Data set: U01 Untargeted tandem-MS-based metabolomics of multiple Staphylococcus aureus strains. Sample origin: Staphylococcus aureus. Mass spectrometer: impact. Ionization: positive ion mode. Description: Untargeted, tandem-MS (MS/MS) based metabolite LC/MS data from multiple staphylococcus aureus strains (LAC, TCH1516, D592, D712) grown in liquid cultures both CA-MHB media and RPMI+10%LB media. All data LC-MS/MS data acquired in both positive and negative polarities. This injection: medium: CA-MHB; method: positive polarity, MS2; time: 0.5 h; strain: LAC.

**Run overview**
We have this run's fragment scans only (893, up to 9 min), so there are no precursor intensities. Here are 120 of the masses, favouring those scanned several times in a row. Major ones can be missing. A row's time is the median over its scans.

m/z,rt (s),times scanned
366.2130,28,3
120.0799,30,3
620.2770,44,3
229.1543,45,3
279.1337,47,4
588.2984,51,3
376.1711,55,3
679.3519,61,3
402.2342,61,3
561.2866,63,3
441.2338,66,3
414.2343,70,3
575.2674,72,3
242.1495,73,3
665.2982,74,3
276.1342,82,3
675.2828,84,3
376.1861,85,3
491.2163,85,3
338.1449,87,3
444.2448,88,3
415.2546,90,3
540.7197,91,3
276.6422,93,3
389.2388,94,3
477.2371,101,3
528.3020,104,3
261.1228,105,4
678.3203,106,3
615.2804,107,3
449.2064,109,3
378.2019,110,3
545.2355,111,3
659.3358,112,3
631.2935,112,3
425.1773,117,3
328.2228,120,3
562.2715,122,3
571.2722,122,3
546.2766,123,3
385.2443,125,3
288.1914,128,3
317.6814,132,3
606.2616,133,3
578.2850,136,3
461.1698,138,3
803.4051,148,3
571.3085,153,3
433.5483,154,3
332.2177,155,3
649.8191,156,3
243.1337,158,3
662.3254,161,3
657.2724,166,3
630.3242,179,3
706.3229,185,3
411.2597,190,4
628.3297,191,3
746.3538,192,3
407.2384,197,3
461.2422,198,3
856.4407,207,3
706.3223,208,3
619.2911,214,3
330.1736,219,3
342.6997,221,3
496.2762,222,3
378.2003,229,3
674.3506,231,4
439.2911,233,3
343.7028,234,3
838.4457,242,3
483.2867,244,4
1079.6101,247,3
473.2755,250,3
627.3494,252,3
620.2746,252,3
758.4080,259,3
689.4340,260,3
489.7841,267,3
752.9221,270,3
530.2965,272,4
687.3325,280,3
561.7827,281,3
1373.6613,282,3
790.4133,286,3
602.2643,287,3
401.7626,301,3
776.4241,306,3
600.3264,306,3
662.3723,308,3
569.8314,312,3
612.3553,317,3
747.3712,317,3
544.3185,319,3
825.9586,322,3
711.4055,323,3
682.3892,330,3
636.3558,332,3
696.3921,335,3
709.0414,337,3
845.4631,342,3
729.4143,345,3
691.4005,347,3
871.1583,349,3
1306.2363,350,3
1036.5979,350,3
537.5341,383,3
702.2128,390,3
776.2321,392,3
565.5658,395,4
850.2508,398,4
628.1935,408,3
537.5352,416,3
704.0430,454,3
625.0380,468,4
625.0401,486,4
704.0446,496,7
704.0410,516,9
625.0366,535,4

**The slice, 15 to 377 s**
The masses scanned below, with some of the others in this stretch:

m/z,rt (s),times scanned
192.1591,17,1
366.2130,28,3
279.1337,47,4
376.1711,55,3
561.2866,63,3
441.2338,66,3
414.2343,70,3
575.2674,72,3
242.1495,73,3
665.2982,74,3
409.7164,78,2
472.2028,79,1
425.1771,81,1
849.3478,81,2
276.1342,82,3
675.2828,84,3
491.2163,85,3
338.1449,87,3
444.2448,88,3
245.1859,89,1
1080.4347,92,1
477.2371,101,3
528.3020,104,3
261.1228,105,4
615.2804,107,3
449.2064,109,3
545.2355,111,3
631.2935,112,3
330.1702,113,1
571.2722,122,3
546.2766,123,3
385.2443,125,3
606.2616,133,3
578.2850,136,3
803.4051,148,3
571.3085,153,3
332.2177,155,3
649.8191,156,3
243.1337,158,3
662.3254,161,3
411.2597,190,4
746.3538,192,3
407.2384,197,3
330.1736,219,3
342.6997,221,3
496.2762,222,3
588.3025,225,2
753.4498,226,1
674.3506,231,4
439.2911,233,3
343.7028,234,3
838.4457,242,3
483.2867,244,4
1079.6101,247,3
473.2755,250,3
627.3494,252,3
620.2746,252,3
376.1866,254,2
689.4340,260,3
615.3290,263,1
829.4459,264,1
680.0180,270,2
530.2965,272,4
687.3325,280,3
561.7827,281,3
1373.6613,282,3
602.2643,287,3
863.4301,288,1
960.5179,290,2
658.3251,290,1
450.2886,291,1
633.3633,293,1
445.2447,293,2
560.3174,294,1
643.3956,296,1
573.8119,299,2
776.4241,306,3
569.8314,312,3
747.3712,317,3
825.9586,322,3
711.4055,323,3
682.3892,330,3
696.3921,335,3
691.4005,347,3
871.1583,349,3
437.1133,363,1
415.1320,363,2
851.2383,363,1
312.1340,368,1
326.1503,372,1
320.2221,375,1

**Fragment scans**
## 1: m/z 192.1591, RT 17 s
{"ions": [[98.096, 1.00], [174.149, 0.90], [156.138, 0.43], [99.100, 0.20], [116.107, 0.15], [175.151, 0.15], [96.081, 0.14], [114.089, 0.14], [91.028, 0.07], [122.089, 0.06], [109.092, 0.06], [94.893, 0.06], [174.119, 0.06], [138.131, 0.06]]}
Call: Level 3: C9H21NO3 | [M+H]+ | Triisopropanolamine or isomer | CC(O)CN(CC(C)O)CC(C)O.
Peak formulas, by exact mass: m/z 174.149 C9H20NO2+ (loss of H2O); m/z 156.138 C9H18NO+ (loss of 2 H2O); m/z 116.107 C6H14NO+ (loss of C3H8O2); m/z 114.089 C6H12NO+; m/z 98.096 C6H12N+; m/z 96.081 C6H10N+

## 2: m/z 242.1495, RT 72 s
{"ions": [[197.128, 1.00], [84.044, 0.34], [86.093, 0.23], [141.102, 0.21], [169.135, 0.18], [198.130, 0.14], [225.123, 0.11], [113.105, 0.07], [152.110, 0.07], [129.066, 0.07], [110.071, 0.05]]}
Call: C11H20N3O3+; most likely C11H19N3O3 as [M+H]+. No structure assigned. This scan alone may not settle the call.
Peak formulas, by exact mass: m/z 225.123 C11H17N2O3+ (loss of NH3); m/z 197.128 C10H17N2O2+ (loss of CH3NO); m/z 141.102 C7H13N2O+ (loss of C4H7NO2); m/z 129.066 C5H9N2O2+ (loss of C6H11NO); m/z 110.071 C5H8N3+ (loss of C6H12O3); m/z 84.044 C4H6NO+ (loss of C7H14N2O2)
Chance of each structure for C11H19N3O3 [M+H]+: 0.30 CC(C)CC1NC(=O)C(CCC(N)=O)NC1=O; 0.70 not listed

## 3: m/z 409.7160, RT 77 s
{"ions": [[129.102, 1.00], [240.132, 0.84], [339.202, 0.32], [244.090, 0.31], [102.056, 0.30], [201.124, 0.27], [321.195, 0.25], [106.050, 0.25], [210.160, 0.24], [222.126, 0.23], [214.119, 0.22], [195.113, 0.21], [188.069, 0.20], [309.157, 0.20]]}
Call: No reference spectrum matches. No confident formula. Fragments with one fitting formula: 106.050 C3H8NO3+, 102.056 C4H8NO2+.

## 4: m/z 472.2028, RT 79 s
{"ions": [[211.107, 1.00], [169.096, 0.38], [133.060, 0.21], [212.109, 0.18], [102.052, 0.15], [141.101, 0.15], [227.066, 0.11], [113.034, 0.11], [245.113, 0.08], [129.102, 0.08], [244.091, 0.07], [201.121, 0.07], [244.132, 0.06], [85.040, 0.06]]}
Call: Ion formula probably C19H30N5O9+.
Peak formulas, by exact mass: m/z 245.113 C10H17N2O5+; m/z 244.132 C15H18NO2+; m/z 244.091 C9H14N3O5+; m/z 227.066 C9H11N2O5+; m/z 211.107 C10H15N2O3+; m/z 169.096 C8H13N2O2+; m/z 141.101 C7H13N2O+; m/z 133.060 C4H9N2O3+; m/z 129.102 C6H13N2O+; m/z 113.034 C4H5N2O2+; m/z 85.040 C3H5N2O+

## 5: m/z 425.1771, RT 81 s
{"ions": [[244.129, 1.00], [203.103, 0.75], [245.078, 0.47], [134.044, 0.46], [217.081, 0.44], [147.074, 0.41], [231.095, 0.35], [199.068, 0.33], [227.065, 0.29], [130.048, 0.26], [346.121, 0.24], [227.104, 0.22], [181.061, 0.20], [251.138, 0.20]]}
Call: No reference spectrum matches. No confident formula. Fragments with one fitting formula: 147.074 C5H11N2O3+.

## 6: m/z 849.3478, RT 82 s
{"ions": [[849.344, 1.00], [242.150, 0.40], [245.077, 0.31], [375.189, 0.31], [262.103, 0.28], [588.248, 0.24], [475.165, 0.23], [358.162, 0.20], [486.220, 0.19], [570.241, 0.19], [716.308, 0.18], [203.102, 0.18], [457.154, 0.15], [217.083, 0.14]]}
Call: Ion formula probably C33H53N8O18+.
Peak formulas, by exact mass: m/z 849.344 C33H53N8O18+ (precursor); m/z 242.150 C11H20N3O3+

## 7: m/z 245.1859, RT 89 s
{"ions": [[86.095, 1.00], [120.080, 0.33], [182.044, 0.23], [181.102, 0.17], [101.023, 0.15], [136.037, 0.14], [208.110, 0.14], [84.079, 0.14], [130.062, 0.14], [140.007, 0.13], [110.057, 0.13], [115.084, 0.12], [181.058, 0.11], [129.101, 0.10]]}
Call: Ion formula probably C12H25N2O3+.
Peak formulas, by exact mass: m/z 129.101 C6H13N2O+ (loss of C6H12O2); m/z 120.080 C8H10N+; m/z 101.023 C4H5O3+ (loss of C8H20N2); m/z 86.095 C5H12N+ (loss of C7H13NO3); m/z 84.079 C5H10N+ (loss of C7H15NO3)

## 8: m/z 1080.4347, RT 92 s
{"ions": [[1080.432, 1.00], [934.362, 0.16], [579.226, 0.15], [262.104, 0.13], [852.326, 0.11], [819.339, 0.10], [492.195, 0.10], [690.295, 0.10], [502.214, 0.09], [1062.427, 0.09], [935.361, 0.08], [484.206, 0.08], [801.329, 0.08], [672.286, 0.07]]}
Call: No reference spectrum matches. No confident formula. Mass differences fit H2O to 1062.427.

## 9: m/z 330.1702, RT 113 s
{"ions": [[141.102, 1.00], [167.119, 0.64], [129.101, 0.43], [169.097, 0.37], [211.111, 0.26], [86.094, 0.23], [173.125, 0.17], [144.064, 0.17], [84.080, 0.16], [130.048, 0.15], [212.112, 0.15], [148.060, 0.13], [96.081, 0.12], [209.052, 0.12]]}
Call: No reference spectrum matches. No confident formula. Fragments with one fitting formula: 141.102 C7H13N2O+, 96.081 C6H10N+, 84.080 C5H10N+. Commonly read as 84.080 (lysine or pipecolate immonium), though other structures fit.

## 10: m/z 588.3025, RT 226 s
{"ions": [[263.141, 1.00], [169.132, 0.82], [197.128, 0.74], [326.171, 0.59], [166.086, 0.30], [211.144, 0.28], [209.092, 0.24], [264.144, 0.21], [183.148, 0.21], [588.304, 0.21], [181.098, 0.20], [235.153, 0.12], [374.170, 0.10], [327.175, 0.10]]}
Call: Likely CC(C)C(NC(=O)C1CCCN1)C(=O)NC(CCC(=O)O)C(=O)N1CCCC1C(=O)NC(Cc1ccccc1)C(=O)O or a close isomer (C29H41N5O8, [M+H]+).
Peak formulas, by exact mass: m/z 588.304 C29H42N5O8+ (precursor); m/z 374.170 C19H24N3O5+; m/z 263.141 C19H19O+; m/z 211.144 C11H19N2O2+; m/z 209.092 C10H13N2O3+; m/z 197.128 C10H17N2O2+; m/z 183.148 C10H19N2O+; m/z 181.098 C9H13N2O2+; m/z 169.132 C9H17N2O+; m/z 166.086 C9H12NO2+

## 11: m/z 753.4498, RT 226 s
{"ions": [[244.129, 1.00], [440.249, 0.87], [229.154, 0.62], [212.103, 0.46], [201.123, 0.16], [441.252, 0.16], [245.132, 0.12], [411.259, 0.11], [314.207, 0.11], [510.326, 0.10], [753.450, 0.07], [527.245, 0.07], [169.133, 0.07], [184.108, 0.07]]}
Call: C35H61N8O10+; most likely C35H60N8O10 as [M+H]+. No structure assigned.
Peak formulas, by exact mass: m/z 753.450 C35H61N8O10+ (precursor); m/z 527.245 C22H35N6O9+; m/z 229.154 C11H21N2O3+; m/z 212.103 C9H14N3O3+; m/z 201.123 C9H17N2O3+; m/z 184.108 C8H14N3O2+; m/z 169.133 C9H17N2O+

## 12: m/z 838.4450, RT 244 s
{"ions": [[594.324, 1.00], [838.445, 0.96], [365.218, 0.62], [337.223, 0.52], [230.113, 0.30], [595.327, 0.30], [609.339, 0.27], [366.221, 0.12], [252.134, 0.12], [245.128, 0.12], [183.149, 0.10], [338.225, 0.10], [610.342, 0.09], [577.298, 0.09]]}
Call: [M+H]+ of C41H59N9O10; a weak lead is CCC(C)C(NC(=O)C1CCCN1C(=O)CNC(=O)C1CCCN1C(=O)C(Cc1ccccc1)NC(=O)C1CCCN1)C(=O)N1CCCC1C(=O)NC(CC(N)=O)C(=O)O or something close to it.
Peak formulas, by exact mass: m/z 838.445 C41H60N9O10+ (precursor); m/z 252.134 C12H18N3O3+; m/z 245.128 C14H17N2O2+; m/z 183.149 C10H19N2O+

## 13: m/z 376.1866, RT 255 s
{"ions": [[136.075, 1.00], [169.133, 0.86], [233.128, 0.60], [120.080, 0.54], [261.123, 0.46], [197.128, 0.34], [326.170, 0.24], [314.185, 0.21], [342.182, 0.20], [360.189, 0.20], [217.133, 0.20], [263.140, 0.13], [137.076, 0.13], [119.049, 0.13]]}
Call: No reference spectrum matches. Formula candidates: C19H26N3O5+, score 0.29. Fragments with one fitting formula: 120.080 C8H10N+. Commonly read as 120.080 (phenylalanine immonium), though other structures fit.

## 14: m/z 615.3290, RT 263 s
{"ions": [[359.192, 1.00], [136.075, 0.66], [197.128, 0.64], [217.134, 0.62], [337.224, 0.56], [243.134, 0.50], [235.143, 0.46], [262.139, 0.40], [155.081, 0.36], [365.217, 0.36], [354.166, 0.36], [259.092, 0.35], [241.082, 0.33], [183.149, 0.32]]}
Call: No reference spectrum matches. No confident formula.

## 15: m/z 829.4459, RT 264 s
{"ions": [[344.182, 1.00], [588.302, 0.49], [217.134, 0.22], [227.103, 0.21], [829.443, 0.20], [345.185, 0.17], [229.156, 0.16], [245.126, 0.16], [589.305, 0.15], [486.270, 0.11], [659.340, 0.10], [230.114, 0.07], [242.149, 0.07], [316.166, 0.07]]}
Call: C40H61N8O11+; most likely C40H60N8O11 as [M+H]+. No structure assigned.
Peak formulas, by exact mass: m/z 829.443 C40H61N8O11+ (precursor); m/z 242.149 C11H20N3O3+; m/z 217.134 C13H17N2O+

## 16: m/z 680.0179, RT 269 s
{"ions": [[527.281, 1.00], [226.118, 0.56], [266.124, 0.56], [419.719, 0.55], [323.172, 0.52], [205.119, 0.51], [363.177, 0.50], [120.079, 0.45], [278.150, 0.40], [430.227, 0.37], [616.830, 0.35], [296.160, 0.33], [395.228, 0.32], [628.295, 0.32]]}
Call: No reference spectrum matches. No confident formula.

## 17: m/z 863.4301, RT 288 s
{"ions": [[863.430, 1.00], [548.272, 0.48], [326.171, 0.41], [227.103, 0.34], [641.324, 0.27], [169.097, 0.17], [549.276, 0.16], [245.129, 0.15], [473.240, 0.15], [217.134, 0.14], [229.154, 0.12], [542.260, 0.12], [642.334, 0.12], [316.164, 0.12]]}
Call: C43H59N8O11+; most likely C43H58N8O11 as [M+H]+. No structure assigned.
Peak formulas, by exact mass: m/z 316.164 C17H22N3O3+; m/z 229.154 C11H21N2O3+; m/z 217.134 C13H17N2O+; m/z 169.097 C8H13N2O2+

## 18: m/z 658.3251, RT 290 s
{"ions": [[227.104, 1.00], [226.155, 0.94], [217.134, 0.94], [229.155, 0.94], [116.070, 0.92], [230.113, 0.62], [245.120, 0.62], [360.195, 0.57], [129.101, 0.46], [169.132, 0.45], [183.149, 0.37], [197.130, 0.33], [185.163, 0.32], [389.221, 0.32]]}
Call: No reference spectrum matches. No confident formula. Fragments with one fitting formula: 116.070 C5H10NO2+.

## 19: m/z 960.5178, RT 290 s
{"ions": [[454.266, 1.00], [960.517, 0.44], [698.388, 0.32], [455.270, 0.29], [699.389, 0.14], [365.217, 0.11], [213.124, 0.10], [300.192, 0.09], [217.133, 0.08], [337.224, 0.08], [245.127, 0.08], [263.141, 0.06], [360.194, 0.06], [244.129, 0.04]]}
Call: C49H70N9O11+; most likely C49H69N9O11 as [M+H]+. No structure assigned.
Peak formulas, by exact mass: m/z 960.517 C49H70N9O11+ (precursor); m/z 263.141 C19H19O+; m/z 217.133 C13H17N2O+; m/z 213.124 C10H17N2O3+

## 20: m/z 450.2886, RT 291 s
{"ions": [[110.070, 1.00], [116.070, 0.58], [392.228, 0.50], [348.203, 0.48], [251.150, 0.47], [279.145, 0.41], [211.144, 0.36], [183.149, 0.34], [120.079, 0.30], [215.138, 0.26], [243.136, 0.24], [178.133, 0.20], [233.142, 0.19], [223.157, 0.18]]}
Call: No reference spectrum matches. No confident formula. Fragments with one fitting formula: 116.070 C5H10NO2+.

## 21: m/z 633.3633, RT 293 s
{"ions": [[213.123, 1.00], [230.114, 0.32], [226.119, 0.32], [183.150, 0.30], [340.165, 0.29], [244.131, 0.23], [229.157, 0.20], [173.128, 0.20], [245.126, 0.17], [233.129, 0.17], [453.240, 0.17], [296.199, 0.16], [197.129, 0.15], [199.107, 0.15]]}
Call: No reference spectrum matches. No confident formula.

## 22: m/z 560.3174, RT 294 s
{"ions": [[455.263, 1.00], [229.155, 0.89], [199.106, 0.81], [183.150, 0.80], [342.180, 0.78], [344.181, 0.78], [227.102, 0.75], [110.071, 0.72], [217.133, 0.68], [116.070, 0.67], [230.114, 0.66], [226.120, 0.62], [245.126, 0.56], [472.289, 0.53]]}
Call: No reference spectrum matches. No confident formula. Fragments with one fitting formula: 116.070 C5H10NO2+.

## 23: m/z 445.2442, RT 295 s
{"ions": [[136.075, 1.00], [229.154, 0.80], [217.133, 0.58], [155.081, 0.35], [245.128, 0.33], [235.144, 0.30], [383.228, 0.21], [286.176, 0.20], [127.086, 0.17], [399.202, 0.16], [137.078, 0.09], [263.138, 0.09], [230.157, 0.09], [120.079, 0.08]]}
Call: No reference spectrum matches. Formula candidates: C23H33N4O5+, score 0.13. Mass differences fit C2H6O to 399.202.

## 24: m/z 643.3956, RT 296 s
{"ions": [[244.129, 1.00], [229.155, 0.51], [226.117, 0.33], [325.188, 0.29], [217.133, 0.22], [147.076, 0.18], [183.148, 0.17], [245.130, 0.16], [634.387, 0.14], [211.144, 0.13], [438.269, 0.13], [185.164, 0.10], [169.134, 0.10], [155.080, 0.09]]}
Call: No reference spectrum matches. No confident formula. Fragments with one fitting formula: 169.134 C9H17N2O+.

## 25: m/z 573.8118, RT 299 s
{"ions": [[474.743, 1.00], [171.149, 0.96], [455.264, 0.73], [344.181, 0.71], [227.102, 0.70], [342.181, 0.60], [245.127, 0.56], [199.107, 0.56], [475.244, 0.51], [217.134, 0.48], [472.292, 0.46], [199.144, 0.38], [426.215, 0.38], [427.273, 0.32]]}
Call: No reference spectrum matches. No confident formula.

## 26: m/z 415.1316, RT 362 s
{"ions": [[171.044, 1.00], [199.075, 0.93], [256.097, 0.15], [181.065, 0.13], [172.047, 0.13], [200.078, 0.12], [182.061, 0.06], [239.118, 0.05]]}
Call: Putatively nafcillin (C21H22N2O5S, [M+H]+): CCOc1ccc2ccccc2c1C(=O)NC1C(=O)N2C1SC(C)(C)C2C(=O)O.
Peak formulas, by exact mass: m/z 239.118 C15H15N2O+ (loss of C6H8O4S)

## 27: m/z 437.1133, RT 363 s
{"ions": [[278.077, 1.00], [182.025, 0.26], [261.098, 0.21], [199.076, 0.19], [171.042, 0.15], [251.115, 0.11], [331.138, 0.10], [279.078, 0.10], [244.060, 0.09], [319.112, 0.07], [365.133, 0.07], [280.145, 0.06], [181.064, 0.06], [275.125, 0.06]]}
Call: Appears at about the same time as scan 26, and the two masses fit one molecule, C21H22N2O5S, as [M+H]+ there and [M+Na]+ here. The ion is then C21H22N2NaO5S+.
Peak formulas, by exact mass: m/z 331.138 C19H20N2NaO2+ (loss of C2H2O3S); m/z 261.098 C15H14N2NaO+ (loss of C6H8O4S)

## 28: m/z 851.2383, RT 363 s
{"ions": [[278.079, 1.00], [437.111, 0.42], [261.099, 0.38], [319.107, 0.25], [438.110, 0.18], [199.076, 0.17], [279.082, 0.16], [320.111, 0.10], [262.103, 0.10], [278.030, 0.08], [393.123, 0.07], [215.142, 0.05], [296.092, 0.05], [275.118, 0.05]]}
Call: Comes out with scan 26, and together they fit one molecule, C21H22N2O5S, as [M+H]+ there and [2M+Na]+ here. The ion is then C42H44N4NaO10S2+.
Peak formulas, by exact mass: m/z 215.142 C15H19O+

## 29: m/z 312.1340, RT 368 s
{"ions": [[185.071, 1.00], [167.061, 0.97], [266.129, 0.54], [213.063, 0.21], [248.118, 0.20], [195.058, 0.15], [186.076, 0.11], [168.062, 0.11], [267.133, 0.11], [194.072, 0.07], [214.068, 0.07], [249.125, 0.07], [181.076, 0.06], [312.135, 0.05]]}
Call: The ion is C17H18N3O3+.
Peak formulas, by exact mass: m/z 312.135 C17H18N3O3+ (precursor); m/z 266.129 C16H16N3O+ (loss of CH2O2); m/z 248.118 C16H14N3+ (loss of CH2O2 + H2O); m/z 213.063 C12H9N2O2+ (loss of C5H9NO); m/z 185.071 C11H9N2O+ (loss of C6H9NO2); m/z 181.076 C12H9N2+ (loss of C5H9NO3); m/z 167.061 C11H7N2+ (loss of C6H11NO3)

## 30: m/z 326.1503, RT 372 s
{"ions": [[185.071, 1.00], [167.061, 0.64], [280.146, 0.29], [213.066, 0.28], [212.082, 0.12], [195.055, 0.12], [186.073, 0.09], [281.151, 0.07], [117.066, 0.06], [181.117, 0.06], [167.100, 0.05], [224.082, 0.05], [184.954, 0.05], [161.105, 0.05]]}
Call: C18H20N3O3+; most likely C18H19N3O3 as [M+H]+. No structure assigned.
Peak formulas, by exact mass: m/z 224.082 C13H10N3O+ (loss of C5H10O2); m/z 213.066 C12H9N2O2+ (loss of C6H11NO); m/z 212.082 C12H10N3O+ (loss of C6H10O2); m/z 195.055 C12H7N2O+ (loss of C6H13NO2); m/z 185.071 C11H9N2O+ (loss of C7H11NO2); m/z 117.066 C4H9N2O2+
Chance of each structure for C18H19N3O3 [M+H]+: 0.12 CCC(C)C(NC(=O)c1cc2c(cn1)[nH]c1ccccc12)C(=O)O; 0.09 CCC(C)C(NC(=O)c1nccc2c1[nH]c1ccccc12)C(=O)O (in silico); 0.05 CC(C)CC(NC(=O)c1cc2c(cn1)[nH]c1ccccc12)C(=O)O; 0.74 not listed

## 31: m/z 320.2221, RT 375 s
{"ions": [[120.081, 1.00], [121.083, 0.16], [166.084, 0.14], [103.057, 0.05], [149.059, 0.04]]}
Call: [M+H]+, C19H29NO3, C(=O)(CCCCCCCCC)NC(Cc1ccccc1)C(=O)O, Phe-C10:0 [level 2].
Peak formulas, by exact mass: m/z 166.084 C9H12NO2+ (loss of C10H18O); m/z 149.059 C9H9O2+ (loss of C10H21NO); m/z 120.081 C8H10N+ phenylalanine immonium

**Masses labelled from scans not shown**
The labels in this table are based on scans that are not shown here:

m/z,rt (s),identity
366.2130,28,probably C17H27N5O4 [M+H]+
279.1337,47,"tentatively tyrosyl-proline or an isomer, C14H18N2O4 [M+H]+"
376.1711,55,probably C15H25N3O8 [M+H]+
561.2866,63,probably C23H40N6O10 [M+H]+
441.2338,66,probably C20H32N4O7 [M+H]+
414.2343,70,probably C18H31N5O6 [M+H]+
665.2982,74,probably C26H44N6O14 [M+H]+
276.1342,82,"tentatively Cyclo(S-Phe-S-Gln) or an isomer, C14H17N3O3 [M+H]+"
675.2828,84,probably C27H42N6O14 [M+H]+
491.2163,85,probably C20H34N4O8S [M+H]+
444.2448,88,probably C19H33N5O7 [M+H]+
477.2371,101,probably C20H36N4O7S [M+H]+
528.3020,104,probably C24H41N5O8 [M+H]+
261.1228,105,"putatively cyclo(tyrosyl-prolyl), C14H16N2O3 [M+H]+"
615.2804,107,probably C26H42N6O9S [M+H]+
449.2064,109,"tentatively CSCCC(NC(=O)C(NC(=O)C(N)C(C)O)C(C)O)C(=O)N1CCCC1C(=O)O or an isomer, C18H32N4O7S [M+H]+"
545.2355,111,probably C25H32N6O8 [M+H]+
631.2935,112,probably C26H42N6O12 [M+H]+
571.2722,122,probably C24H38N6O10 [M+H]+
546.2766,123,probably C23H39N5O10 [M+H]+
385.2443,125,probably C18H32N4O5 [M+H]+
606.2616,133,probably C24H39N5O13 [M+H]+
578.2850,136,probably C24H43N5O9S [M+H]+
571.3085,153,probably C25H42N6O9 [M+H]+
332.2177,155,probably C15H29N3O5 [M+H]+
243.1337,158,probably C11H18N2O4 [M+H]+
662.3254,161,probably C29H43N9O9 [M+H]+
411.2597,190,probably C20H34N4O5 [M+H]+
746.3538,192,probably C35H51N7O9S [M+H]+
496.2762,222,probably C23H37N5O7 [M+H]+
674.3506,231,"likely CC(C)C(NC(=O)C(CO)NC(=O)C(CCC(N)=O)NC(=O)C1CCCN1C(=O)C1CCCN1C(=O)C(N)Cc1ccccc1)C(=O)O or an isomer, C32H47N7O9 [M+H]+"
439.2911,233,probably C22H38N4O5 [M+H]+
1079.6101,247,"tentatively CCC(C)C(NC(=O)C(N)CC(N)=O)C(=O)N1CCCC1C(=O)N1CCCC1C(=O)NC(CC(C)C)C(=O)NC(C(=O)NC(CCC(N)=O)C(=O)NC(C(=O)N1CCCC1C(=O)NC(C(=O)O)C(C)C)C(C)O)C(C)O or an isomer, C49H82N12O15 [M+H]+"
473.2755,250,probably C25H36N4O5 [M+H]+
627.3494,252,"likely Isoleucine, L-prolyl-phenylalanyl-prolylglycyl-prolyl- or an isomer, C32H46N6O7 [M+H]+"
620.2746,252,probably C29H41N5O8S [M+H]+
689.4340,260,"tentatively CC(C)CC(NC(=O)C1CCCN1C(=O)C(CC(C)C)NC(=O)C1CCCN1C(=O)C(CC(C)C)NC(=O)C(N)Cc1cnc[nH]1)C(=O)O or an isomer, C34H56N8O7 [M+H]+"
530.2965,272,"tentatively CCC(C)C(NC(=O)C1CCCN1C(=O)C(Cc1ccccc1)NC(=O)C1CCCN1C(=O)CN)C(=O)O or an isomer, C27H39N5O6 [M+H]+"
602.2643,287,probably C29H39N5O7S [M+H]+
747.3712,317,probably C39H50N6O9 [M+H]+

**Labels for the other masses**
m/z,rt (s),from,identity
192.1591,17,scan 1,"tentatively Triisopropanolamine or an isomer, C9H21NO3 [M+H]+, usually a lab contaminant"
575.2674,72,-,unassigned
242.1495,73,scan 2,probably C11H19N3O3 [M+H]+
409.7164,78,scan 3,unassigned
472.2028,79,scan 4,tentatively C19H30N5O9+
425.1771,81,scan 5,unassigned
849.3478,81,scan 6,tentatively C33H53N8O18+
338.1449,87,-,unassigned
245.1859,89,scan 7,tentatively C12H25N2O3+
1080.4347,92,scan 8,unassigned
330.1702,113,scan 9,unassigned
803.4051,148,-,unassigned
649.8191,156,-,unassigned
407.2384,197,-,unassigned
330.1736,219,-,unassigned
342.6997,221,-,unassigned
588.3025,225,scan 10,"likely CC(C)C(NC(=O)C1CCCN1)C(=O)NC(CCC(=O)O)C(=O)N1CCCC1C(=O)NC(Cc1ccccc1)C(=O)O or an isomer, C29H41N5O8 [M+H]+"
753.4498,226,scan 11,probably C35H60N8O10 [M+H]+
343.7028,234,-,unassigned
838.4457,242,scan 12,"tentatively CCC(C)C(NC(=O)C1CCCN1C(=O)CNC(=O)C1CCCN1C(=O)C(Cc1ccccc1)NC(=O)C1CCCN1)C(=O)N1CCCC1C(=O)NC(CC(N)=O)C(=O)O or an isomer, C41H59N9O10 [M+H]+"
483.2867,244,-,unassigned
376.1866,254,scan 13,unassigned
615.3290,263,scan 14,unassigned
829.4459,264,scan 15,probably C40H60N8O11 [M+H]+
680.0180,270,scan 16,unassigned
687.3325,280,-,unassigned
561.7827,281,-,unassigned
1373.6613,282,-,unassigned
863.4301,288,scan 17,probably C43H58N8O11 [M+H]+
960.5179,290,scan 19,probably C49H69N9O11 [M+H]+
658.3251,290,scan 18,unassigned
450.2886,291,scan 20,unassigned
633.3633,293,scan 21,unassigned
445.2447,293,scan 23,unassigned
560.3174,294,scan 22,unassigned
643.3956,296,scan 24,unassigned
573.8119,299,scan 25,unassigned
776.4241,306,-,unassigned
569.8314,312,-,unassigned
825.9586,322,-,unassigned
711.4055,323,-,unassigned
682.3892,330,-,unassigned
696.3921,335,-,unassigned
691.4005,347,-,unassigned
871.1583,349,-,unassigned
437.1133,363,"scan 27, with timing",probably [M+Na]+ of the molecule that gives 415.1320 (putatively nafcillin)
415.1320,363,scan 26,"putatively nafcillin, C21H22N2O5S [M+H]+"
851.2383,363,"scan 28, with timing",probably [2M+Na]+ of the molecule that gives 415.1320 (putatively nafcillin)
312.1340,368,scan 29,C17H18N3O3+
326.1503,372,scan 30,probably C18H19N3O3 [M+H]+
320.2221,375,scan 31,"putatively Phe-C10:0, C19H29NO3 [M+H]+"

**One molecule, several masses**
- At 363 s, 3 masses probably come from one molecule, putatively nafcillin (C21H22N2O5S): 415.1320 [M+H]+, 437.1133 [M+Na]+ and 851.2383 [2M+Na]+.